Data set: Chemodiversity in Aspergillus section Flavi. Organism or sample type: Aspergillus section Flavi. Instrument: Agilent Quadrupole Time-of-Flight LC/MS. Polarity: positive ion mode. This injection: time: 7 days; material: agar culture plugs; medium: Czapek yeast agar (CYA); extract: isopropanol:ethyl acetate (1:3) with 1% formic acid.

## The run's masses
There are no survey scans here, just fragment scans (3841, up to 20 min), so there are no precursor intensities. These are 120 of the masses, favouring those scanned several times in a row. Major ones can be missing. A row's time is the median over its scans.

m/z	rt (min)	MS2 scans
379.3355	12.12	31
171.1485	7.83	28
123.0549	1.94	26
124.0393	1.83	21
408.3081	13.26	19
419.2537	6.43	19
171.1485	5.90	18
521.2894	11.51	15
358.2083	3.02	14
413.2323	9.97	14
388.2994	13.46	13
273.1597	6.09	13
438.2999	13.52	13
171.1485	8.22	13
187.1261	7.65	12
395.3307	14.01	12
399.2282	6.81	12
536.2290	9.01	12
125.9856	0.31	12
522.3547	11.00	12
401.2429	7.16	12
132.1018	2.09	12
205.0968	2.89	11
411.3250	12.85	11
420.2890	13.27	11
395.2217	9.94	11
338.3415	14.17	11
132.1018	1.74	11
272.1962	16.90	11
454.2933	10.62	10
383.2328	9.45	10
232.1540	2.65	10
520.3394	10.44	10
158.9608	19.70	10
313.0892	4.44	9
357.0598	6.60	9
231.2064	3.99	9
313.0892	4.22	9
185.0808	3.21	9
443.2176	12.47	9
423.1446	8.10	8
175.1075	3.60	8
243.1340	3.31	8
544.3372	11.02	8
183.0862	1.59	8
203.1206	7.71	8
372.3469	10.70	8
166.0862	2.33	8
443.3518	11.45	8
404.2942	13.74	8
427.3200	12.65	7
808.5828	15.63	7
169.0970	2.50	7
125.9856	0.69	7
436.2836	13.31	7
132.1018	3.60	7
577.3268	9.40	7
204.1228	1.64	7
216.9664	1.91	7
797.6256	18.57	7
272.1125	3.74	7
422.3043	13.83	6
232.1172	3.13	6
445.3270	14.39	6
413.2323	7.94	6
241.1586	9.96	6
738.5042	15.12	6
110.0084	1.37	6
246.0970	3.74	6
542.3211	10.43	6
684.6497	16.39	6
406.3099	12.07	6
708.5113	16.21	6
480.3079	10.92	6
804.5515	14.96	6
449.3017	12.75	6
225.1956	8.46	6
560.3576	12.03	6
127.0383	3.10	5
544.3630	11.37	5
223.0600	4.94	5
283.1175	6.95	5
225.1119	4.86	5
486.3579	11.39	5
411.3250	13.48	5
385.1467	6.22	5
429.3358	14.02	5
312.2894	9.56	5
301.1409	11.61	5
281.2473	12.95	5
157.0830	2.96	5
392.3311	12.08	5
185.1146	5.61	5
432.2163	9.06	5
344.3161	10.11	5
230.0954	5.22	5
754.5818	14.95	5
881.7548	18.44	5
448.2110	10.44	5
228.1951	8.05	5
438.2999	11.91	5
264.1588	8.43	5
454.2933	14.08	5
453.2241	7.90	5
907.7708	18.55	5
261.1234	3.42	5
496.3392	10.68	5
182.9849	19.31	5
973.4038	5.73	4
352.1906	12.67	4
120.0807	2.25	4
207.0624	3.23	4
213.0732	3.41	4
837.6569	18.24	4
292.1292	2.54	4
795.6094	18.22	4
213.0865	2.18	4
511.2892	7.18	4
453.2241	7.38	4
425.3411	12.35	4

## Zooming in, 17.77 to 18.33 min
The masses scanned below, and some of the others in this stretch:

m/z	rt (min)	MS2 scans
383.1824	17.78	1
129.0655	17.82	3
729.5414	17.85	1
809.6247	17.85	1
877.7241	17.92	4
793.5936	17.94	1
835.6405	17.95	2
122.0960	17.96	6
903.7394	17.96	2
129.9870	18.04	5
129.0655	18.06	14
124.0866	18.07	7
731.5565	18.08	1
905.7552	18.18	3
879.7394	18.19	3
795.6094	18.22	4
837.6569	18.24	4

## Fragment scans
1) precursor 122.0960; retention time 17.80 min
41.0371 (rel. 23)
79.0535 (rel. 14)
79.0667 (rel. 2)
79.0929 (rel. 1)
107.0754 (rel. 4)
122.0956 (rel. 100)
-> Composition C8H12N+; not identified further.

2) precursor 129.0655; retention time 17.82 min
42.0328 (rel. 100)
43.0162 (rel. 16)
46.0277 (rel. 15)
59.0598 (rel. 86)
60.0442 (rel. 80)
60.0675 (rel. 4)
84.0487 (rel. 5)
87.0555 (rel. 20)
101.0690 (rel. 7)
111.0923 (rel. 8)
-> Composition C5H9N2O2+; not identified further. A better scan would help confirm this. Estimated probability 0.96.
Fragment ions:
  87.0555 = C3H7N2O+ (C2H2O lost)
  60.0442 = C2H6NO+ (C3H3NO lost)
  59.0598 = C2H7N2+ (C3H2O2 lost)
  46.0277 = CH4NO+ (C4H5NO lost)
  42.0328 = C2H4N+ (C3H5NO2 lost)

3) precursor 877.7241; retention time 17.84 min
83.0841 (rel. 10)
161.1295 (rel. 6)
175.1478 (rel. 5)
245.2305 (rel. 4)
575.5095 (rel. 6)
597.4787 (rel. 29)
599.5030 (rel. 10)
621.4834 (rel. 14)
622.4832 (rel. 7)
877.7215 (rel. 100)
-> Ion formula probably C55H98NaO6+.

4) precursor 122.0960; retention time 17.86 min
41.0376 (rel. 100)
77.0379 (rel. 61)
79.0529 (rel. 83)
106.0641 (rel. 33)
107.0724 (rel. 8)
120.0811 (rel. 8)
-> C8H12N+; most likely C8H11N as [M+H]+. No structure assigned. A better scan would help confirm this. Estimated probability 0.86.
Fragment ions:
  106.0641 = C7H8N+ (CH4 lost)
  77.0379 = C6H5+ (C2H7N lost)
  41.0376 = C3H5+ (C5H7N lost)
Candidates for C8H11N [M+H]+, with the chance of each:
  2,4,6-Trimethylpyridine, Cc1cc(C)nc(C)c1 0.26
  2,3,5-Trimethylpyridine, Cc1cnc(C)c(C)c1 0.07
  2,3,6-trimethylpyridine, Cc1ccc(C)c(C)n1 0.07
  not listed 0.60

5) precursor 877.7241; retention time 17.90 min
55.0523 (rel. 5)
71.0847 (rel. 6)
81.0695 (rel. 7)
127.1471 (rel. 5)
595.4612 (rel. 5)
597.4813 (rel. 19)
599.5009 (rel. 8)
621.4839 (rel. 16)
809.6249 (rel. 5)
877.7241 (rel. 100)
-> Ion formula probably C55H98NaO6+.

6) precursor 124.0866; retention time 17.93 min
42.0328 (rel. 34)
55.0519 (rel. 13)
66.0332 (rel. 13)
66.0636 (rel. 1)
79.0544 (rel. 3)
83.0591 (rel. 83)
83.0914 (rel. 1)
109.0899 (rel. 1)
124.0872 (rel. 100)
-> Composition C6H10N3+; not identified further. A better scan would help confirm this.

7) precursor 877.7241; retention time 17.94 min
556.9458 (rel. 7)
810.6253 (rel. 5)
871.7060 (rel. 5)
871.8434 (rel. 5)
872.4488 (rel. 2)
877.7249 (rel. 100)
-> Ion formula probably C55H98NaO6+. A better scan would help confirm this.

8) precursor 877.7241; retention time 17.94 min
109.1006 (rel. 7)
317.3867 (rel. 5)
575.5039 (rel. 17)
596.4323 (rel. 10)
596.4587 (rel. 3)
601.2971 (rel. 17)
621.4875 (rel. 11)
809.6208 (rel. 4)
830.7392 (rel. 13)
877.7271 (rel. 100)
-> Ion formula probably C55H98NaO6+.

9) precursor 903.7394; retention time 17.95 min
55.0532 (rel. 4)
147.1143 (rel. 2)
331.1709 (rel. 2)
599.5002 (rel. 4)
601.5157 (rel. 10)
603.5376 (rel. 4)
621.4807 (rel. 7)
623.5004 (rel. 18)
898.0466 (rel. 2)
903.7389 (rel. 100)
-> Ion formula probably C59H99O6+.
Fragment ions:
  903.7389 = C59H99O6+ (precursor)
  623.5004 = C41H67O4+
  601.5157 = C39H69O4+
  599.5002 = C39H67O4+
  55.0532 = C4H7+

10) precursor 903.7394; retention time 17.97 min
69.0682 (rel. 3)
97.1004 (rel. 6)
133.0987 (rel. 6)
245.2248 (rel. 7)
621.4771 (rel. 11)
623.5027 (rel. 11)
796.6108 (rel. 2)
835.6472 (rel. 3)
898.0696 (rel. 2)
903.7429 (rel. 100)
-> Ion formula probably C57H100NaO6+.

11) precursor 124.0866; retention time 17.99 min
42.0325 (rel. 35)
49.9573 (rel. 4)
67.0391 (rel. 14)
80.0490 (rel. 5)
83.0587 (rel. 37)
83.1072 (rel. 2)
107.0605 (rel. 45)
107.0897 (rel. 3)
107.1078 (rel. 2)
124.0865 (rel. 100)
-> Composition C6H10N3+; not identified further. A better scan would help confirm this.

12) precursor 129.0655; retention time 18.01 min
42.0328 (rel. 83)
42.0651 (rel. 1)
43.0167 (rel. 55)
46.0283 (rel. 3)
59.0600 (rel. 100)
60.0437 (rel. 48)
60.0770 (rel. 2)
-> Composition C5H9N2O2+; not identified further. A better scan would help confirm this. Estimated probability 0.94.
Fragment ions:
  60.0437 = C2H6NO+ (C3H3NO lost)
  59.0600 = C2H7N2+ (C3H2O2 lost)
  42.0328 = C2H4N+ (C3H5NO2 lost)

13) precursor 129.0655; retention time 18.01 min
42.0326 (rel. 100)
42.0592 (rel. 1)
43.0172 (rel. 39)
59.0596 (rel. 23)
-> Ion formula probably C5H9N2O2+.

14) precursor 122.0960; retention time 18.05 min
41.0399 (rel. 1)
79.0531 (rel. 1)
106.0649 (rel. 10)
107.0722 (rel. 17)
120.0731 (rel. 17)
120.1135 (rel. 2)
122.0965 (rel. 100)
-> Ion formula probably C8H12N+. A better scan would help confirm this. Estimated probability 0.83.
Fragment ions:
  122.0965 = C8H12N+ (precursor)
  107.0722 = C7H9N+•
  106.0649 = C7H8N+ (CH4 lost)
Candidates for C8H11N [M+H]+, with the chance of each:
  5-Ethyl-2-methylpyridine, CCc1ccc(C)nc1 0.36
  not listed 0.64

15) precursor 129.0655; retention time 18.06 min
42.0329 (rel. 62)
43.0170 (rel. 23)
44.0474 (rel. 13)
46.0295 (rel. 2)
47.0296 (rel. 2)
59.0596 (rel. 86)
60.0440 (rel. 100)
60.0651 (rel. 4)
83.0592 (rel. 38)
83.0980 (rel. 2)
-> Composition C5H9N2O2+; not identified further. A better scan would help confirm this. Estimated probability 0.97.
Fragment ions:
  60.0440 = C2H6NO+ (C3H3NO lost)
  59.0596 = C2H7N2+ (C3H2O2 lost)
  43.0170 = C2H3O+ (C3H6N2O lost)
  42.0329 = C2H4N+ (C3H5NO2 lost)

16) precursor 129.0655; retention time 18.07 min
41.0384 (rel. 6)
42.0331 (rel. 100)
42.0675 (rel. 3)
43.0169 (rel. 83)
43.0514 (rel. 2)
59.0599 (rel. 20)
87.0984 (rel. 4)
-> Ion formula probably C5H9N2O2+. Estimated probability 0.51.
Fragment ions:
  59.0599 = C2H7N2+ (C3H2O2 lost)
  43.0169 = C2H3O+ (C3H6N2O lost)
  42.0331 = C2H4N+ (C3H5NO2 lost)
  41.0384 = C3H5+ (C2H4N2O2 lost)
Candidates, with the chance of each:
  CC(=O)NCC(N)C(=O)O as [M+H-H2O]+ 0.09
  N-(2-oxoazetidin-3-yl)acetamide, CC(=O)NC1CNC1=O as [M+H]+ 0.04
  not listed 0.87

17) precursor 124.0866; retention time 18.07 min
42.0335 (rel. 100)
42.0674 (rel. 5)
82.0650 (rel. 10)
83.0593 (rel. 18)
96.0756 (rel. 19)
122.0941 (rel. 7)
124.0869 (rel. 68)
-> C6H10N3+; most likely C6H9N3 as [M+H]+. No structure assigned. A better scan would help confirm this. Estimated probability 0.84.
Fragment ions:
  124.0869 = C6H10N3+ (precursor)
  83.0593 = C4H7N2+ (C2H3N lost)
  82.0650 = C5H8N+ (CH2N2 lost)
  42.0335 = C2H4N+ (C4H6N2 lost)
Candidates for C6H9N3 [M+H]+, with the chance of each:
  3,3'-Iminobispropanenitrile, N#CCCNCCC#N 0.43
  2,5-dimethylpyrimidin-4-amine, Cc1ncc(C)c(N)n1 0.24
  not listed 0.33

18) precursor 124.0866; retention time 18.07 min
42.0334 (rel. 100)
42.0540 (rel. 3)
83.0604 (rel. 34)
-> Composition C6H10N3+; not identified further. Estimated probability 1.00.
Fragment ions:
  83.0604 = C4H7N2+ (C2H3N lost)
  42.0334 = C2H4N+ (C4H6N2 lost)

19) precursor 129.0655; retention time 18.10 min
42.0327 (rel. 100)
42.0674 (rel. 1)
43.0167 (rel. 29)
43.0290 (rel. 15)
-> Composition C5H9N2O2+; not identified further. A better scan would help confirm this.

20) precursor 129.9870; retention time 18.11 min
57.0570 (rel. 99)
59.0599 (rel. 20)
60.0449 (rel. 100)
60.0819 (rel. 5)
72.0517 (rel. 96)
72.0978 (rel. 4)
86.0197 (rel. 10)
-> No confident match or formula.

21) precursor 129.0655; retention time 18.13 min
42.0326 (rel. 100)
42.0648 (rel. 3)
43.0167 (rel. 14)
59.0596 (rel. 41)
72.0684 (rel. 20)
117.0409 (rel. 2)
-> Ion formula probably C5H9N2O2+.

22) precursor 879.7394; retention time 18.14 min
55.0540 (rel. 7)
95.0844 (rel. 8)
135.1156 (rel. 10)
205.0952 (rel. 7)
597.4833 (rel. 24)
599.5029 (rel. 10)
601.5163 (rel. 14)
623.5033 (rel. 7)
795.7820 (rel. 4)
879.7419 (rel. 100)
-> C55H100NaO6+; most likely C55H100O6 as [M+Na]+. No structure assigned. A better scan would help confirm this. Estimated probability 0.90.
Fragment ions:
  879.7419 = C55H100NaO6+ (precursor)
  599.5029 = C39H67O4+
  597.4833 = C37H66NaO4+
  135.1156 = C10H15+
  95.0844 = C7H11+
  55.0540 = C4H7+

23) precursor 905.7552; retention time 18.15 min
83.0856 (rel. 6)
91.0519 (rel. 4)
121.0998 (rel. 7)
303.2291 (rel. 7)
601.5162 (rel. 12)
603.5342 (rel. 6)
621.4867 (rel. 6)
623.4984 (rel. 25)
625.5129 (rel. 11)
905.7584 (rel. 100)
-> Ion formula probably C57H102NaO6+.
Fragment ions:
  905.7584 = C57H102NaO6+ (precursor)
  625.5129 = C39H70NaO4+
  623.4984 = C39H68NaO4+
  621.4867 = C39H66NaO4+
  603.5342 = C39H71O4+
  303.2291 = C18H32NaO2+
  83.0856 = C6H11+

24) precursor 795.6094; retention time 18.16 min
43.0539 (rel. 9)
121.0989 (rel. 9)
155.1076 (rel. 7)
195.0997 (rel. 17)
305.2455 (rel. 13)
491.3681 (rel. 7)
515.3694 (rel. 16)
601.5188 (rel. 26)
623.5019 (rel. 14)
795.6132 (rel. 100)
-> Ion formula probably C48H84NaO7+.
Fragment ions:
  795.6132 = C48H84NaO7+ (precursor)
  601.5188 = C39H69O4+
  515.3694 = C30H52NaO5+
  491.3681 = C28H52NaO5+
  305.2455 = C18H34NaO2+
  195.0997 = C9H16NaO3+
  43.0539 = C3H7+

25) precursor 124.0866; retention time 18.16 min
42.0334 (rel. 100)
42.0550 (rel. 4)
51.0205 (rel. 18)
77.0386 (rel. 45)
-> C6H10N3+; most likely C6H9N3 as [M+H]+. No structure assigned. Estimated probability 0.78.
Fragment ions:
  42.0334 = C2H4N+ (C4H6N2 lost)
Candidates for C6H9N3 [M+H]+, with the chance of each:
  2-amino-4,6-dimethylpyrimidine, Cc1cc(C)nc(N)n1 0.28
  3a,6,7,7a-tetrahydro-1H-imidazo[4,5-b]pyridine, C1=NC2N=CNC2CC1 0.03
  not listed 0.69

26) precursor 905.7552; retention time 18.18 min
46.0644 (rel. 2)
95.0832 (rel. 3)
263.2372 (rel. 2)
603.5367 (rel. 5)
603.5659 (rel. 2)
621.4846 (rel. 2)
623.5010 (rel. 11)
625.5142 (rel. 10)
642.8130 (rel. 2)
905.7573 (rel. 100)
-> Ion formula probably C57H102NaO6+.
Fragment ions:
  905.7573 = C57H102NaO6+ (precursor)
  625.5142 = C39H70NaO4+
  621.4846 = C39H66NaO4+
  603.5659 = C38H76NaO3+
  263.2372 = C18H31O+

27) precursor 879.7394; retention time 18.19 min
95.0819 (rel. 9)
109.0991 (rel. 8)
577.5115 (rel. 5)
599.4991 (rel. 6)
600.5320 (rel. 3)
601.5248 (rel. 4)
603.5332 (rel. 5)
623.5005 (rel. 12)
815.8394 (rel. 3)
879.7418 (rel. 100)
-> C55H100NaO6+; most likely C55H100O6 as [M+Na]+. No structure assigned. Estimated probability 0.79. Class: Glycerolipids.
Fragment ions:
  879.7418 = C55H100NaO6+ (precursor)
  623.5005 = C39H68NaO4+
  599.4991 = C37H68NaO4+

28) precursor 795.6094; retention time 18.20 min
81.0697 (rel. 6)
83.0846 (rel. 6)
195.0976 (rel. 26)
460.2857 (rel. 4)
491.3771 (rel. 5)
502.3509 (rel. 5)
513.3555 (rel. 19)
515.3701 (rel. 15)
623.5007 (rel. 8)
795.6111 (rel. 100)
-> Ion formula probably C48H84NaO7+. A better scan would help confirm this. Estimated probability 0.89.
Fragment ions:
  795.6111 = C48H84NaO7+ (precursor)
  83.0846 = C6H11+
  81.0697 = C6H9+

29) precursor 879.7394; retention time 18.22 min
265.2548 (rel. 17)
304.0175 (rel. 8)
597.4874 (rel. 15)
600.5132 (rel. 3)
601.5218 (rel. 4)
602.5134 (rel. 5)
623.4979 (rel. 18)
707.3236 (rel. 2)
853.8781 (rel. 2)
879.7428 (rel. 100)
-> Ion formula probably C55H100NaO6+.

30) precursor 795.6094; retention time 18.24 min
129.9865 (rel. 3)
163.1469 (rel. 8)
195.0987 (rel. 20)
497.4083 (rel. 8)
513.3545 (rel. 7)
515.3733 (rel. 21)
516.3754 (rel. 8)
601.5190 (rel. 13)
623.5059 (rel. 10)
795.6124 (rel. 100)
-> Ion formula probably C48H84NaO7+.
Fragment ions:
  795.6124 = C48H84NaO7+ (precursor)
  601.5190 = C39H69O4+
  515.3733 = C32H51O5+
  195.0987 = C9H16NaO3+
  163.1469 = C12H19+

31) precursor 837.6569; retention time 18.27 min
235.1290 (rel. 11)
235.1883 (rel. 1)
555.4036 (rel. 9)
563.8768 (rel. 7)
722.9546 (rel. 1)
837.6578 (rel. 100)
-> Ion formula probably C51H90NaO7+.

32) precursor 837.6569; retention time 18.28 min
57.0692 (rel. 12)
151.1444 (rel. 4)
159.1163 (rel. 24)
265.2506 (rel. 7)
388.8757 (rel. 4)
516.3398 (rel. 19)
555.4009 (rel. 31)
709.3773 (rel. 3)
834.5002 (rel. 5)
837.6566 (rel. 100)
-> By mass alone: 159.1163 C12H15+, 57.0692 C4H9+.

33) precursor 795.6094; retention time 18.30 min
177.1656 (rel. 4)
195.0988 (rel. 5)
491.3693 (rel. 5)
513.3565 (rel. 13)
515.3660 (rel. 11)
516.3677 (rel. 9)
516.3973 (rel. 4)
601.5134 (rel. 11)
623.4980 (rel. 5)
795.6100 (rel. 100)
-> Ion formula probably C48H84NaO7+. A better scan would help confirm this.

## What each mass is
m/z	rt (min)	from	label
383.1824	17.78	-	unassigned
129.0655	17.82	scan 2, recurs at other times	probably C5H9N2O2+ (perhaps background, or a peak's tail)
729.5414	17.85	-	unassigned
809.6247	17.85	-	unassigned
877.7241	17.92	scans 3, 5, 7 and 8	tentatively C55H98NaO6+
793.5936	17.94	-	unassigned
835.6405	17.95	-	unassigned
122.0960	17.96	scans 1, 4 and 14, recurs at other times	probably C8H11N [M+H]+ (perhaps background, or a peak's tail)
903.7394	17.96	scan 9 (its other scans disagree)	tentatively C59H99O6+
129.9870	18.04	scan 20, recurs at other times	unassigned (perhaps background, or a peak's tail)
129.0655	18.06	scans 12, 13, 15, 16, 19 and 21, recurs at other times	probably C5H9N2O2+ (perhaps background, or a peak's tail)
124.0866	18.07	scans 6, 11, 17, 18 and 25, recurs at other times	probably C6H9N3 [M+H]+ (perhaps background, or a peak's tail)
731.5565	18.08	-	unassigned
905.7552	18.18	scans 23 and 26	tentatively C57H102NaO6+
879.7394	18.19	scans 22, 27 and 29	probably C55H100O6 [M+Na]+
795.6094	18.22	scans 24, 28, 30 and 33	tentatively C48H84NaO7+
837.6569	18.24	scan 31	tentatively C51H90NaO7+